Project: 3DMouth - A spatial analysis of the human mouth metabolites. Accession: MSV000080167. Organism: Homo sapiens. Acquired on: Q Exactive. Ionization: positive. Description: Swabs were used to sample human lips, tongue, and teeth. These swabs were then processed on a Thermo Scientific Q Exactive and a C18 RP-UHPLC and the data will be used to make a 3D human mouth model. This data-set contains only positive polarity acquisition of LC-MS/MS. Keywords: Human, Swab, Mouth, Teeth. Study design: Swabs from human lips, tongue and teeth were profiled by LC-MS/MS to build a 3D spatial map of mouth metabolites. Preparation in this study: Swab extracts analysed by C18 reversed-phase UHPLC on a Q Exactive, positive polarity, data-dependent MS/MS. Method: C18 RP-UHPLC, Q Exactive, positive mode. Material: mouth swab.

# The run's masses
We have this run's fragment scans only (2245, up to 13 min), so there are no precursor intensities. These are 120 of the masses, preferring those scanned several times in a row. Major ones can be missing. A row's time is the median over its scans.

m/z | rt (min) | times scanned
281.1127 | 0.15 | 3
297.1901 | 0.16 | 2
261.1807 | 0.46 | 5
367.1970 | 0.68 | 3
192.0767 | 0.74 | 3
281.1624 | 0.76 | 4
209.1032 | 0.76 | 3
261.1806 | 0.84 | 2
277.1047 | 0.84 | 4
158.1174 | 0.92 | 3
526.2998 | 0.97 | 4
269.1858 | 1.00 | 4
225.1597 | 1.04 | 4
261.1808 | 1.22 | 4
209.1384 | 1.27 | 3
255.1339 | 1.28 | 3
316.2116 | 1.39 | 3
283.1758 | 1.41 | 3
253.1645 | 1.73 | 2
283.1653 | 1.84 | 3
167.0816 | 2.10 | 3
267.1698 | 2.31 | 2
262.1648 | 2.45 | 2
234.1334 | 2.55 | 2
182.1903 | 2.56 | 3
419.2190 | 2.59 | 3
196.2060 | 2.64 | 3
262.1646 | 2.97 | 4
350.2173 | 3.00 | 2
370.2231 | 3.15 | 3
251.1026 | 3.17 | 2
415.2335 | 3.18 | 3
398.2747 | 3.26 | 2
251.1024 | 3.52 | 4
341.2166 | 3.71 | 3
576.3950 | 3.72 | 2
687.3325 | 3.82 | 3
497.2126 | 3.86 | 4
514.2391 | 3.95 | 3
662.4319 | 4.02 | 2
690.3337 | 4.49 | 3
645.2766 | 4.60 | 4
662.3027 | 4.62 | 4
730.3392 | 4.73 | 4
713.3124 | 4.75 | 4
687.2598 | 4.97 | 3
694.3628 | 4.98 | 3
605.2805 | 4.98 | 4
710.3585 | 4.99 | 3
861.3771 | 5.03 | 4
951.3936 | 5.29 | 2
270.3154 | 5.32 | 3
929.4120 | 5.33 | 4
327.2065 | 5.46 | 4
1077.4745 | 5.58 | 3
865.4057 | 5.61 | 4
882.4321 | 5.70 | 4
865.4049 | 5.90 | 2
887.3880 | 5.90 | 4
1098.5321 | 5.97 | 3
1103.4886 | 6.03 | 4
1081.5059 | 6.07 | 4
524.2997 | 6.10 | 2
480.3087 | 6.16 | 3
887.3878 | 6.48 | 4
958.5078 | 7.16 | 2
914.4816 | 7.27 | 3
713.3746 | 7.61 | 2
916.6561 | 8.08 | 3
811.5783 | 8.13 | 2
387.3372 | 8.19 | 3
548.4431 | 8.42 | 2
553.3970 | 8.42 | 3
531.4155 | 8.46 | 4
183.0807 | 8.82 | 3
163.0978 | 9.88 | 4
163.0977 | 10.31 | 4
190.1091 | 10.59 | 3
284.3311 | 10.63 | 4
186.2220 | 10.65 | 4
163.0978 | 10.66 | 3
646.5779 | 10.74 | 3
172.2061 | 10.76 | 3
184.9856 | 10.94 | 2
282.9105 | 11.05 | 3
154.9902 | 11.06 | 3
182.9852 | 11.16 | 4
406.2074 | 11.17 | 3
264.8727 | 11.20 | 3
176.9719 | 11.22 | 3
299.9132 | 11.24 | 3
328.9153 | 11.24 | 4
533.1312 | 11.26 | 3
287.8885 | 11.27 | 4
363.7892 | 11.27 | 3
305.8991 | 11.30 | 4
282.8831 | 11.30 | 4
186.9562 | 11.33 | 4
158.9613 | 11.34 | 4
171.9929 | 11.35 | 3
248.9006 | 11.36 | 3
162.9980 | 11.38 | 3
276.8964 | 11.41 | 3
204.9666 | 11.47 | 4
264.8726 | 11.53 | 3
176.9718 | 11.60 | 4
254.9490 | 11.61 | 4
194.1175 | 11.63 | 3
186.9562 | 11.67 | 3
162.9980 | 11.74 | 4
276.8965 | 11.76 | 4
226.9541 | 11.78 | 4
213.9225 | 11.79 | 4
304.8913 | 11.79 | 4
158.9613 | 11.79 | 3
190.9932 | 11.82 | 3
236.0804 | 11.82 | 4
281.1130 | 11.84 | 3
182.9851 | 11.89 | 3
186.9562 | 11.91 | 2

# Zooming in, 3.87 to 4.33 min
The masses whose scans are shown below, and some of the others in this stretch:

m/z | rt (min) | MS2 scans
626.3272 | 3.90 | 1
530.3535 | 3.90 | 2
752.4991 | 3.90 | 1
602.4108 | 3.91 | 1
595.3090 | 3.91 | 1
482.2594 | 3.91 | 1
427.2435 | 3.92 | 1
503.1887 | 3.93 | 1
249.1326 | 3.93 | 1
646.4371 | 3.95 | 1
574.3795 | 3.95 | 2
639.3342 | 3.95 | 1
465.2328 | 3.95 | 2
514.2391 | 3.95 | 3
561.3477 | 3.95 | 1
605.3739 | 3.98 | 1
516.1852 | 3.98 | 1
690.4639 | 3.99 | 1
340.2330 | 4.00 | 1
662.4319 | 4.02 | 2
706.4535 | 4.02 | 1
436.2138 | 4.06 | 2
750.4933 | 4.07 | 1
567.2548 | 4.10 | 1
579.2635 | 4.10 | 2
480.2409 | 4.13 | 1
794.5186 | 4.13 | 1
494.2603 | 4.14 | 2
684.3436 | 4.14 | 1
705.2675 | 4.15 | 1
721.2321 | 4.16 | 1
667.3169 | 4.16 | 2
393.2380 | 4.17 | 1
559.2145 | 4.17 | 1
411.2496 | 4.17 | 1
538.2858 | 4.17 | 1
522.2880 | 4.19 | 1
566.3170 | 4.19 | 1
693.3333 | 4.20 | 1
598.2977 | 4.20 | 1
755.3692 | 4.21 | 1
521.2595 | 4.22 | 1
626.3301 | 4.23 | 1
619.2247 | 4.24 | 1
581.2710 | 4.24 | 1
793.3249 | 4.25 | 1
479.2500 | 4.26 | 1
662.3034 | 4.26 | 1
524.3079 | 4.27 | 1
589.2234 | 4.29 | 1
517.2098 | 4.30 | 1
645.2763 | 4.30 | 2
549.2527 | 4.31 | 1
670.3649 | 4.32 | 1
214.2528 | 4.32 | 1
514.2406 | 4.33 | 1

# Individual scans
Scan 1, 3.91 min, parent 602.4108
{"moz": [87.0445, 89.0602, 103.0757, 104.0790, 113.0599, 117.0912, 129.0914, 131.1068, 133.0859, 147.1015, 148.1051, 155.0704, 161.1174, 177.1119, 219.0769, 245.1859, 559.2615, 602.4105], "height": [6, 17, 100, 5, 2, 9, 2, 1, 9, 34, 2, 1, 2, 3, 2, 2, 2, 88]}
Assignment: C28H60NO12+; most likely C28H56O12 as [M+NH4]+. No structure assigned.
Annotated peaks:
  87.0445 C4H7O2+
  89.0602 C4H9O2+
  103.0757 C5H11O2+
  117.0912 C6H13O2+
  133.0859 C6H13O3+
  147.1015 C7H15O3+
  602.4105 precursor

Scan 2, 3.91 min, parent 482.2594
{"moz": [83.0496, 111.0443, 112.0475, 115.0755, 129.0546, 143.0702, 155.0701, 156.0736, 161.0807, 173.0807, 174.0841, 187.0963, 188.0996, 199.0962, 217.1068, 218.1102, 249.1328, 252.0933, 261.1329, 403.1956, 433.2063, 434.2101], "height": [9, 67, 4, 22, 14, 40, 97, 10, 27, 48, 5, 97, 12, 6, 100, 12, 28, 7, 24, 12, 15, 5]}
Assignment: C21H40NO11+; most likely C21H36O11 as [M+NH4]+. No structure assigned.
Annotated peaks:
  83.0496 C5H7O+
  111.0443 C6H7O2+
  115.0755 C6H11O2+
  129.0546 C6H9O3+
  143.0702 C7H11O3+
  161.0807 C7H13O4+
  187.0963 C9H15O4+
  199.0962 C10H15O4+
  217.1068 C10H17O5+
  249.1328 C11H21O6+
  261.1329 C12H21O6+
  403.1956 C19H31O9+
  433.2063 C20H33O10+

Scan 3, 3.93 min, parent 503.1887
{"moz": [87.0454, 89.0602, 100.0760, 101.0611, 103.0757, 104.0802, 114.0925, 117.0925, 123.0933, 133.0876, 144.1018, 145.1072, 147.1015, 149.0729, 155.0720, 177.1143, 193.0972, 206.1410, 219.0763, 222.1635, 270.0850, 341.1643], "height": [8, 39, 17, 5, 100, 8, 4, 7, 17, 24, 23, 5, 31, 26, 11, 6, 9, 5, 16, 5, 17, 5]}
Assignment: Appears at about the same time as scan 2, and together they fit one molecule, C21H36O11, as [M+NH4]+ there and [M+K]+ here. That would make the ion C21H36KO11+.
Annotated peaks:
  89.0602 C4H9O2+
  103.0757 C5H11O2+
  147.1015 C7H15O3+
  149.0729 C8H14K+

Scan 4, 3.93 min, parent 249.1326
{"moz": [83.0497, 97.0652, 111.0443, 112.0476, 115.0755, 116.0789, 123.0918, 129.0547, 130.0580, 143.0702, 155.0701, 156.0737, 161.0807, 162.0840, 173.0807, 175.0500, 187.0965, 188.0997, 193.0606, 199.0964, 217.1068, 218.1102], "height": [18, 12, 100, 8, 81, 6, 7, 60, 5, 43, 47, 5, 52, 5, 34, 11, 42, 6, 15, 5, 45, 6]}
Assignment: C11H21O6+; most likely C11H20O6 as [M+H]+. No structure assigned.
Annotated peaks:
  83.0497 C5H7O+ (C6H14O5 lost)
  97.0652 C6H9O+ (C5H12O5 lost)
  111.0443 C6H7O2+
  115.0755 C6H11O2+ (C5H10O4 lost)
  129.0547 C6H9O3+ (C5H12O3 lost)
  143.0702 C7H11O3+ (C4H10O3 lost)
  161.0807 C7H13O4+ (C4H8O2 lost)
  187.0965 C9H15O4+ (C2H6O2 lost)
  199.0964 C10H15O4+
  217.1068 C10H17O5+ (CH4O lost)
Ranked candidates for C11H20O6 [M+H]+:
  6-O-[2-(2-hydroxyethoxy)ethyl] 1-O-methyl hexanedioate, COC(=O)CCCCC(=O)OCCOCCO (in silico) 13%
  O=C(O)CCCCCC(=O)OCCOCCO (in silico) 4%
  other 83%

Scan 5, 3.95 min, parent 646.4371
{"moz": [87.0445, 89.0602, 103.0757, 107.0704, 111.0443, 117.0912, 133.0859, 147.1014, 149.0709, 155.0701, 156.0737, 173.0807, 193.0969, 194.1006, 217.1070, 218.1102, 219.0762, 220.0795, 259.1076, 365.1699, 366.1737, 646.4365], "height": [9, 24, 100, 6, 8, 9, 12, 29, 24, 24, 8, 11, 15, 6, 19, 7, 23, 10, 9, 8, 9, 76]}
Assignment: C30H64NO13+; most likely C30H60O13 as [M+NH4]+. No structure assigned.
Annotated peaks:
  87.0445 C4H7O2+
  89.0602 C4H9O2+
  103.0757 C5H11O2+
  107.0704 C4H11O3+
  111.0443 C6H7O2+
  117.0912 C6H13O2+
  133.0859 C6H13O3+
  147.1014 C7H15O3+
  217.1070 C10H17O5+
  646.4365 precursor

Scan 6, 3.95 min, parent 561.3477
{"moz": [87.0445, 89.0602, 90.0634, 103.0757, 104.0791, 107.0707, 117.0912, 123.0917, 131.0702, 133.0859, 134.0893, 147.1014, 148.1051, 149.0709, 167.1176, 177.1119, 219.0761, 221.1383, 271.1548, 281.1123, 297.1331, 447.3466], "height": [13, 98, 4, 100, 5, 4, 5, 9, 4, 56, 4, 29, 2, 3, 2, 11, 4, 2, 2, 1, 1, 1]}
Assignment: Level 3: related to the [M+H]+ ion of HO-PEG13-OH, OCCOCCOCCOCCOCCOCCOCCOCCOCCOCCOCCOCCOCCO, with -CH2O (-30.0106 Da). 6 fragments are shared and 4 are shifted. That gives C25H52O13 ([M+H]+). The formula is firmer than the structure.
Annotated peaks:
  87.0445 C4H7O2+
  89.0602 C4H9O2+
  103.0757 C5H11O2+
  117.0912 C6H13O2+
  131.0702 C6H11O3+
  133.0859 C6H13O3+
  147.1014 C7H15O3+
  177.1119 C8H17O4+
  221.1383 C10H21O5+

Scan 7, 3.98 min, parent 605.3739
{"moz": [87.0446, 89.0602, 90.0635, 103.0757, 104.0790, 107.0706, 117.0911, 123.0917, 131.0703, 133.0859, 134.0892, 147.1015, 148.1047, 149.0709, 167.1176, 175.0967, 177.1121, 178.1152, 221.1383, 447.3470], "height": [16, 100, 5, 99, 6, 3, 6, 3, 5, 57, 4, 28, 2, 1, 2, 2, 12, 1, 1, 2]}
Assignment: Composition C27H57O14+; not identified further.
Annotated peaks:
  87.0446 C4H7O2+
  89.0602 C4H9O2+
  103.0757 C5H11O2+
  117.0911 C6H13O2+
  131.0703 C6H11O3+
  133.0859 C6H13O3+
  147.1015 C7H15O3+
  177.1121 C8H17O4+

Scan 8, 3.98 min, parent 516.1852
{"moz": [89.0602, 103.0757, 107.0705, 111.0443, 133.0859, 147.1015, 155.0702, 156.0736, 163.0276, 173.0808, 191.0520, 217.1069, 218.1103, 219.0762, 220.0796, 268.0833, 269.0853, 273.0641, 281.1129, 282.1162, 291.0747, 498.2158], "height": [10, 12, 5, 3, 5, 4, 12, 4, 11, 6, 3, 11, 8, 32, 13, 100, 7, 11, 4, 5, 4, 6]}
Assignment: By mass alone: 103.0757 C5H11O2+, 89.0602 C4H9O2+.

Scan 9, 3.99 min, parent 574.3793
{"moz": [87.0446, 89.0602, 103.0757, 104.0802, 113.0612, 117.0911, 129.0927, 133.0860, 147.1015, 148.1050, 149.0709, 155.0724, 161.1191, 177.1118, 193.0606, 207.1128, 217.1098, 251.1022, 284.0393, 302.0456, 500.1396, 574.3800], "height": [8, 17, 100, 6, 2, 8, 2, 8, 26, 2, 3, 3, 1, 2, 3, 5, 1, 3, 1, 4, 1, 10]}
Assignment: C26H56NO12+; most likely C26H52O12 as [M+NH4]+. No structure assigned.
Annotated peaks:
  87.0446 C4H7O2+
  89.0602 C4H9O2+
  103.0757 C5H11O2+
  117.0911 C6H13O2+
  133.0860 C6H13O3+
  147.1015 C7H15O3+
  574.3800 precursor
Ranked candidates for C26H52O12 [M+NH4]+:
  C=CCOCCOCCOCCOCCOCCOCCOCCOCCOCCOCCOCCOC 50%
  COCCOCCOCCOCCOCCOCCOCCOCCOCCOCCOC1CCCCO1 6%
  COCCOCCOCCOCCOCCOCCOCCOCCOCCOCCC(=O)OC(C)(C)C 5%
  other 39%

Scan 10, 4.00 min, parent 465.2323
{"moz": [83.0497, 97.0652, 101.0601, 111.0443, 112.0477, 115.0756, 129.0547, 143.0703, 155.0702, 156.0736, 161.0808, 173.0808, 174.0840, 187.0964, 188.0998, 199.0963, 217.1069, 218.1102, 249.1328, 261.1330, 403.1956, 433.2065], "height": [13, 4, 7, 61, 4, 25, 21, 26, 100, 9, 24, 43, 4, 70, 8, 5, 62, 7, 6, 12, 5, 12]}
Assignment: Appears at about the same time as scan 2, and together they fit one molecule, C21H36O11, as [M+NH4]+ there and [M+H]+ here. The ion is then C21H37O11+.
Annotated peaks:
  83.0497 C5H7O+
  97.0652 C6H9O+
  101.0601 C5H9O2+
  111.0443 C6H7O2+
  115.0756 C6H11O2+
  129.0547 C6H9O3+
  143.0703 C7H11O3+
  161.0808 C7H13O4+
  187.0964 C9H15O4+
  199.0963 C10H15O4+
  217.1069 C10H17O5+
  249.1328 C11H21O6+
  261.1330 C12H21O6+
  403.1956 C19H31O9+ (C2H6O2 lost)
  433.2065 C20H33O10+ (CH4O lost)

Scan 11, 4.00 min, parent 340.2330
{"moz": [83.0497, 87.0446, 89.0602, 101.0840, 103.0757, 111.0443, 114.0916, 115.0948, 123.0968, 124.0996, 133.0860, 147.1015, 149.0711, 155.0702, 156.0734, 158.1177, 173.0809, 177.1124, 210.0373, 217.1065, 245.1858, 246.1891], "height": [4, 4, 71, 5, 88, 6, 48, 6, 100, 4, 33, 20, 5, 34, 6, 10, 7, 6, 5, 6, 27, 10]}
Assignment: Composition C15H34NO7+; not identified further.
Annotated peaks:
  87.0446 C4H7O2+
  89.0602 C4H9O2+
  103.0757 C5H11O2+
  111.0443 C6H7O2+
  133.0860 C6H13O3+
  147.1015 C7H15O3+ (C8H19NO4 lost)
  158.1177 C8H16NO2+
  177.1124 C8H17O4+ (C7H17NO3 lost)

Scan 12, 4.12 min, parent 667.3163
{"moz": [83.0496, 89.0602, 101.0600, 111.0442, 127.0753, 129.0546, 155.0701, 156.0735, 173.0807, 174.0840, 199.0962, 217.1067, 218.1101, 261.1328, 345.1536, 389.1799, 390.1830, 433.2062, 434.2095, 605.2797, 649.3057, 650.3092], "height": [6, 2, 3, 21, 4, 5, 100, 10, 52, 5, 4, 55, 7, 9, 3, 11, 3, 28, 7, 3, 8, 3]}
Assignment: C30H51O16+; most likely C30H50O16 as [M+H]+. No structure assigned.
Annotated peaks:
  83.0496 C5H7O+
  111.0442 C6H7O2+
  129.0546 C6H9O3+
  217.1067 C10H17O5+
  261.1328 C12H21O6+
  389.1799 C18H29O9+
  433.2062 C20H33O10+
  649.3057 C30H49O15+ (H2O lost)

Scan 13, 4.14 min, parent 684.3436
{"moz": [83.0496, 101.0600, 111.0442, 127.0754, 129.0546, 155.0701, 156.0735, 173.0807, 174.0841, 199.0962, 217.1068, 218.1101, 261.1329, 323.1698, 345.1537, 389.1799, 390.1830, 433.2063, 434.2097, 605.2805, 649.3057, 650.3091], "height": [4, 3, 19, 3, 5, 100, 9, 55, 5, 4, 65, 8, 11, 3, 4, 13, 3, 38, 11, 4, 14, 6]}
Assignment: Appears at about the same time as scan 12, and the two masses fit one molecule, C30H50O16, as [M+H]+ there and [M+NH4]+ here. So this ion is probably C30H54NO16+.
Annotated peaks:
  83.0496 C5H7O+
  111.0442 C6H7O2+
  129.0546 C6H9O3+
  199.0962 C10H15O4+
  217.1068 C10H17O5+
  261.1329 C12H21O6+
  345.1537 C16H25O8+
  389.1799 C18H29O9+
  433.2063 C20H33O10+
  649.3057 C30H49O15+ (H2O + NH3 lost)

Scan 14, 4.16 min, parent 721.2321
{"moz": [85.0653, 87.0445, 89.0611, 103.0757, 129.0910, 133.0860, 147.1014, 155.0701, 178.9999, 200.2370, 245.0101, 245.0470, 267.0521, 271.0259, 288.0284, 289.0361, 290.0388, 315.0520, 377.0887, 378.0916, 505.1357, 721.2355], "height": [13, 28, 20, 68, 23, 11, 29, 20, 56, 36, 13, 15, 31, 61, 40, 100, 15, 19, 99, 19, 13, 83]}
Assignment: By mass alone: 103.0757 C5H11O2+, 87.0445 C4H7O2+, 85.0653 C5H9O+.

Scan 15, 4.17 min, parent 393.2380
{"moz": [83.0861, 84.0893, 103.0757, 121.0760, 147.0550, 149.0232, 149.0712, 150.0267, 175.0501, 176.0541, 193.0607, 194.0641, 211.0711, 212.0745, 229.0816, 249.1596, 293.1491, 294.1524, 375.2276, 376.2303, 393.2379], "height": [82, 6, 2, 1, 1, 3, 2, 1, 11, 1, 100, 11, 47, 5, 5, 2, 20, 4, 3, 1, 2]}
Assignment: Ion C21H33N2O5+; neutral C21H32N2O5, RDBE 7; structure open.
Annotated peaks:
  83.0861 C6H11+
  175.0501 C9H7N2O2+
  193.0607 C9H9N2O3+
  211.0711 C9H11N2O4+ (C12H22O lost)
  229.0816 C9H13N2O5+ (C12H20 lost)
  293.1491 C15H21N2O4+ (C6H12O lost)
  393.2379 precursor

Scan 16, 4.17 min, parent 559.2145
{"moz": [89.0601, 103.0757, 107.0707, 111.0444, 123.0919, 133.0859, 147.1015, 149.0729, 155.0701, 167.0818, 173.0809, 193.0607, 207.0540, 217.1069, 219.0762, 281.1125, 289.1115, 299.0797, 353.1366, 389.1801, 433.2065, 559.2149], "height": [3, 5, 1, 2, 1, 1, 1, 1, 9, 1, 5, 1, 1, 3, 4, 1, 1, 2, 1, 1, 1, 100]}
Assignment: C24H40KO12+; most likely C24H40O12 as [M+K]+. No structure assigned. This ion alone may not settle the call.
Annotated peaks:
  89.0601 C4H9O2+
  103.0757 C5H11O2+
  107.0707 C4H11O3+
  111.0444 C6H7O2+
  133.0859 C6H13O3+
  147.1015 C7H15O3+
  149.0729 C8H14K+
  217.1069 C10H17O5+
  353.1366 C16H26KO6+
  389.1801 C18H29O9+ (C6H11KO3 lost)
  433.2065 C20H33O10+ (C4H7KO2 lost)
  559.2149 precursor

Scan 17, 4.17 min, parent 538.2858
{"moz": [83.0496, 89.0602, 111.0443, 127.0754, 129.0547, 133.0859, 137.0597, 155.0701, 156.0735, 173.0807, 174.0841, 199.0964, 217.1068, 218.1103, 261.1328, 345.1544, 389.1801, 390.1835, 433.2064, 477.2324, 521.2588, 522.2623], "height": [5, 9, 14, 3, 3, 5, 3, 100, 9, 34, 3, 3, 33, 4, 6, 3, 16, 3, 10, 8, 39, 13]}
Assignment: Elutes with scan 16, and the two masses fit one molecule, C24H40O12, as [M+K]+ there and [M+NH4]+ here. So this ion is probably C24H44NO12+.
Annotated peaks:
  83.0496 C5H7O+
  89.0602 C4H9O2+
  111.0443 C6H7O2+
  133.0859 C6H13O3+
  217.1068 C10H17O5+
  261.1328 C12H21O6+
  389.1801 C18H29O9+ (C6H15NO3 lost)
  433.2064 C20H33O10+ (C4H11NO2 lost)
  477.2324 C22H37O11+ (C2H7NO lost)
  521.2588 C24H41O12+ (NH3 lost)

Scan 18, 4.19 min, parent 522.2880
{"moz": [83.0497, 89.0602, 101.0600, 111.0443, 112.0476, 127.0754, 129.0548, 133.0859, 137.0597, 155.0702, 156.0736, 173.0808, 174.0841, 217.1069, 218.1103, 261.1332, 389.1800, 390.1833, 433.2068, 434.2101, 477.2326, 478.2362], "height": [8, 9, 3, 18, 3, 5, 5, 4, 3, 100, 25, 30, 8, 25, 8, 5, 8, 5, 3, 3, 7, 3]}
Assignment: By mass alone: 111.0443 C6H7O2+, 89.0602 C4H9O2+, 83.0497 C5H7O+.

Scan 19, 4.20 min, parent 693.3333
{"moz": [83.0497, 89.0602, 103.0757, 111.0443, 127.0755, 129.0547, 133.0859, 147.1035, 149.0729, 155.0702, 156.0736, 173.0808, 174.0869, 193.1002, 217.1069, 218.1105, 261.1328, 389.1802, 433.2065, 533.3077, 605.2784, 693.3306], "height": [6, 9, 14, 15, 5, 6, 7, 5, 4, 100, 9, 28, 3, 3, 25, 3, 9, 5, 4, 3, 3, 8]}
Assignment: C32H53O16+; most likely C32H52O16 as [M+H]+. No structure assigned.
Annotated peaks:
  83.0497 C5H7O+
  89.0602 C4H9O2+
  103.0757 C5H11O2+
  111.0443 C6H7O2+
  127.0755 C7H11O2+
  129.0547 C6H9O3+
  133.0859 C6H13O3+
  217.1069 C10H17O5+
  261.1328 C12H21O6+
  389.1802 C18H29O9+
  433.2065 C20H33O10+
  693.3306 precursor

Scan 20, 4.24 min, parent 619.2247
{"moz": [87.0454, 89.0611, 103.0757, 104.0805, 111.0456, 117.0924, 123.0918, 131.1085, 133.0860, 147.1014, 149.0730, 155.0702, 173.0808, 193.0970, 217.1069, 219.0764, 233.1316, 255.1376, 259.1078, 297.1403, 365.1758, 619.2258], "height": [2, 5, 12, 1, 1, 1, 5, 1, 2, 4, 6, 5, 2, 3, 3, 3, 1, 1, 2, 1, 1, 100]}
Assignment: By mass alone: 123.0918 C7H11N2+, 103.0757 C5H11O2+.

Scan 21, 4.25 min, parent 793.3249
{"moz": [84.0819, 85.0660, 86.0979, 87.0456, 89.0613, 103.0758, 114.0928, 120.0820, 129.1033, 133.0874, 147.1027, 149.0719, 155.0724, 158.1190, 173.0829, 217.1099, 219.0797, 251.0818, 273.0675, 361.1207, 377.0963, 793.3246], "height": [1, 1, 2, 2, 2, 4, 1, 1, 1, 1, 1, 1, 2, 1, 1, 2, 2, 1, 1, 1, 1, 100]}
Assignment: By mass alone: 147.1027 C7H15O3+, 129.1033 C6H13N2O+, 103.0758 C5H11O2+.

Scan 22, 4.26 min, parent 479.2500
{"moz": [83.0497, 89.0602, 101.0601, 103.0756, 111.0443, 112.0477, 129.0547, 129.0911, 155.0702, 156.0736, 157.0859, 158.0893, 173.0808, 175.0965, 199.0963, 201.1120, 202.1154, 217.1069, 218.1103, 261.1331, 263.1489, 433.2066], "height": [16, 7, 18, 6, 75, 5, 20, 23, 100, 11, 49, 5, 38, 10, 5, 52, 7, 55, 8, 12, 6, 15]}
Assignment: C22H39O11+; most likely C22H38O11 as [M+H]+. No structure assigned.
Annotated peaks:
  83.0497 C5H7O+
  89.0602 C4H9O2+
  101.0601 C5H9O2+
  103.0756 C5H11O2+
  111.0443 C6H7O2+
  129.0547 C6H9O3+
  129.0911 C7H13O2+
  157.0859 C8H13O3+
  175.0965 C8H15O4+
  199.0963 C10H15O4+
  201.1120 C10H17O4+
  217.1069 C10H17O5+
  261.1331 C12H21O6+
  263.1489 C12H23O6+
  433.2066 C20H33O10+ (C2H6O lost)
Ranked candidates for C22H38O11 [M+H]+:
  CCOC(=O)CCCCC(=O)OCCOCCOCCOC(=O)CCCCC(=O)OCCO (in silico) 7%
  CCOC(=O)CCCCC(=O)OCCOCCOC(=O)CCCCC(=O)OCCOCCO (in silico) 3%
  other 90%

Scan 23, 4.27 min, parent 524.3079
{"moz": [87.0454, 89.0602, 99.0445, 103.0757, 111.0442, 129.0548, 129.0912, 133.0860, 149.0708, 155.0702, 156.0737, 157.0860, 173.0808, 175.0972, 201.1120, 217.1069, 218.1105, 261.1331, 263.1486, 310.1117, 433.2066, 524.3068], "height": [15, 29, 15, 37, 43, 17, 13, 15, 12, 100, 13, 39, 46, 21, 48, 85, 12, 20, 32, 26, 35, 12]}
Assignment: Best ion formula, uncertain: C24H46NO11+.
Annotated peaks:
  89.0602 C4H9O2+
  99.0445 C5H7O2+
  103.0757 C5H11O2+
  111.0442 C6H7O2+
  129.0548 C6H9O3+
  129.0912 C7H13O2+
  133.0860 C6H13O3+
  157.0860 C8H13O3+
  175.0972 C8H15O4+
  201.1120 C10H17O4+
  217.1069 C10H17O5+
  261.1331 C12H21O6+
  263.1486 C12H23O6+
  524.3068 precursor

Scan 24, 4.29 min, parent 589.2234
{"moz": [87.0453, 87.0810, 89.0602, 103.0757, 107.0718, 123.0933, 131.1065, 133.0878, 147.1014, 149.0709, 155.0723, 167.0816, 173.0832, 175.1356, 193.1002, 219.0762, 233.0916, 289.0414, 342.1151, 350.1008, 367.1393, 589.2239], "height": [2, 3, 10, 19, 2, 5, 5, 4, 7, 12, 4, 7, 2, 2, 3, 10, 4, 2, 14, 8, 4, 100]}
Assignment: By mass alone: 103.0757 C5H11O2+, 89.0602 C4H9O2+, 87.0810 C5H11O+. Possible markers: 89.0602 (polyethylene glycol unit).

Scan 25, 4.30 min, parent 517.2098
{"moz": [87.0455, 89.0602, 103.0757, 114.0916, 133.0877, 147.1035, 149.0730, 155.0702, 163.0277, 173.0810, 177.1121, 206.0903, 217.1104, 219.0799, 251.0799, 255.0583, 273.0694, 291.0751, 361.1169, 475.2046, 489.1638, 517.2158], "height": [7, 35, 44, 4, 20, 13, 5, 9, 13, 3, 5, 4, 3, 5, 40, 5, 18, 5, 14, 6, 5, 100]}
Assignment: By mass alone: 114.0916 C6H12NO+, 103.0757 C5H11O2+, 89.0602 C4H9O2+. Possible markers: 89.0602 (polyethylene glycol unit).

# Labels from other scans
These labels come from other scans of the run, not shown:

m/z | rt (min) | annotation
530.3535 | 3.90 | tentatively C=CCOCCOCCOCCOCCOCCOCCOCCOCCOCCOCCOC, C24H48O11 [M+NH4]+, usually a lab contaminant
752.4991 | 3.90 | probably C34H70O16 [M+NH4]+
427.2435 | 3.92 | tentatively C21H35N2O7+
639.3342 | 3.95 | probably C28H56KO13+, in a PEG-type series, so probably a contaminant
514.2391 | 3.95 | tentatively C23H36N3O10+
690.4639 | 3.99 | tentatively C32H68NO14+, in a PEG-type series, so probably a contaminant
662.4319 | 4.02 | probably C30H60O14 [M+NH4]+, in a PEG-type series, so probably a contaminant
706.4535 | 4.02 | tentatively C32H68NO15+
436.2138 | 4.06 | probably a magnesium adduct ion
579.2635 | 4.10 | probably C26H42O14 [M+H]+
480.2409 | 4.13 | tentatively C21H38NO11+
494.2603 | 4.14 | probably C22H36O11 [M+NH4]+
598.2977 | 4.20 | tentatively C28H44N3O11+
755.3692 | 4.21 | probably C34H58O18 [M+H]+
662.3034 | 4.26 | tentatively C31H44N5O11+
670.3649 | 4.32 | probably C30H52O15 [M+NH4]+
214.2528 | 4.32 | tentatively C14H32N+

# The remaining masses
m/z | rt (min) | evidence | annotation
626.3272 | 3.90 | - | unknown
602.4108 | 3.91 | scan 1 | probably C28H56O12 [M+NH4]+, in a PEG-type series, so probably a contaminant
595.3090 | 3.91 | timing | probably [M+K]+ of the molecule that gives 574.3795 (C26H52O12), in a PEG-type series, so probably a contaminant
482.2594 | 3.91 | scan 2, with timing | probably [M+NH4]+ of the molecule that gives 465.2328 (C21H36O11)
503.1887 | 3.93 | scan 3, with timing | probably [M+K]+ of the molecule that gives 465.2328 (C21H36O11)
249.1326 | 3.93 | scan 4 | probably C11H20O6 [M+H]+
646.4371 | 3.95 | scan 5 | probably C30H60O13 [M+NH4]+, in a PEG-type series, so probably a contaminant
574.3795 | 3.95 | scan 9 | probably C26H52O12 [M+NH4]+, in a PEG-type series, so probably a contaminant
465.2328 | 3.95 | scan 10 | probably C21H36O11 [M+H]+
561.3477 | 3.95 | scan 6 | probably C25H52O13 [M+H]+
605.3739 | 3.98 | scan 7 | C27H57O14+
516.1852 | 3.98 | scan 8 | unknown
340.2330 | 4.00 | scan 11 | C15H34NO7+
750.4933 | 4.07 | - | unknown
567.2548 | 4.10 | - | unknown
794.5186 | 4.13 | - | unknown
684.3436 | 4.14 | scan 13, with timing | probably [M+NH4]+ of the molecule that gives 667.3169 (C30H50O16)
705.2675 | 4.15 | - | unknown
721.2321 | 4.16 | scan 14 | unknown
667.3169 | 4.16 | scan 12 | probably C30H50O16 [M+H]+
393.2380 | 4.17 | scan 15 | C21H33N2O5+
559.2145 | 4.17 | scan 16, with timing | probably [M+K]+ of the molecule that gives 538.2858 (C24H40O12)
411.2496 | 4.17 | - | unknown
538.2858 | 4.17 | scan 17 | probably C24H40O12 [M+NH4]+
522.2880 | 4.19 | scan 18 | unknown
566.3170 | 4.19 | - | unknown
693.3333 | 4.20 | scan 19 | probably C32H52O16 [M+H]+
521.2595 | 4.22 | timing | probably [M+H]+ of the molecule that gives 538.2858 (C24H40O12)
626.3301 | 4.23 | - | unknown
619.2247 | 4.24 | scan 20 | unknown
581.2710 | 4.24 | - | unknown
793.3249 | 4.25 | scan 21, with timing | probably [M+K]+ of the molecule that gives 755.3692 (C34H58O18)
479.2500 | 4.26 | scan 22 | probably C22H38O11 [M+H]+
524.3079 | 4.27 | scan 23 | tentatively C24H46NO11+
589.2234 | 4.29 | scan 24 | unknown
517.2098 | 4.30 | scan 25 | unknown
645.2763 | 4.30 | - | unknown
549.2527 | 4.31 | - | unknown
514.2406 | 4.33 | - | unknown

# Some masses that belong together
- At 3.95 min, 2 masses probably come from one molecule, C26H52O12, in a PEG-type series, so probably a contaminant: 574.3795 [M+NH4]+ and 595.3090 [M+K]+.
- At 3.95 min, 3 masses probably come from one molecule, C21H36O11: 465.2328 [M+H]+, 482.2594 [M+NH4]+ and 503.1887 [M+K]+.
- At 4.16 min, 2 masses probably come from one molecule, C30H50O16: 667.3169 [M+H]+ and 684.3436 [M+NH4]+.
- At 4.17 min, 3 masses probably come from one molecule, C24H40O12: 538.2858 [M+NH4]+, 521.2595 [M+H]+ and 559.2145 [M+K]+.
- At 4.21 min, 2 masses probably come from one molecule, C34H58O18: 755.3692 [M+H]+ and 793.3249 [M+K]+.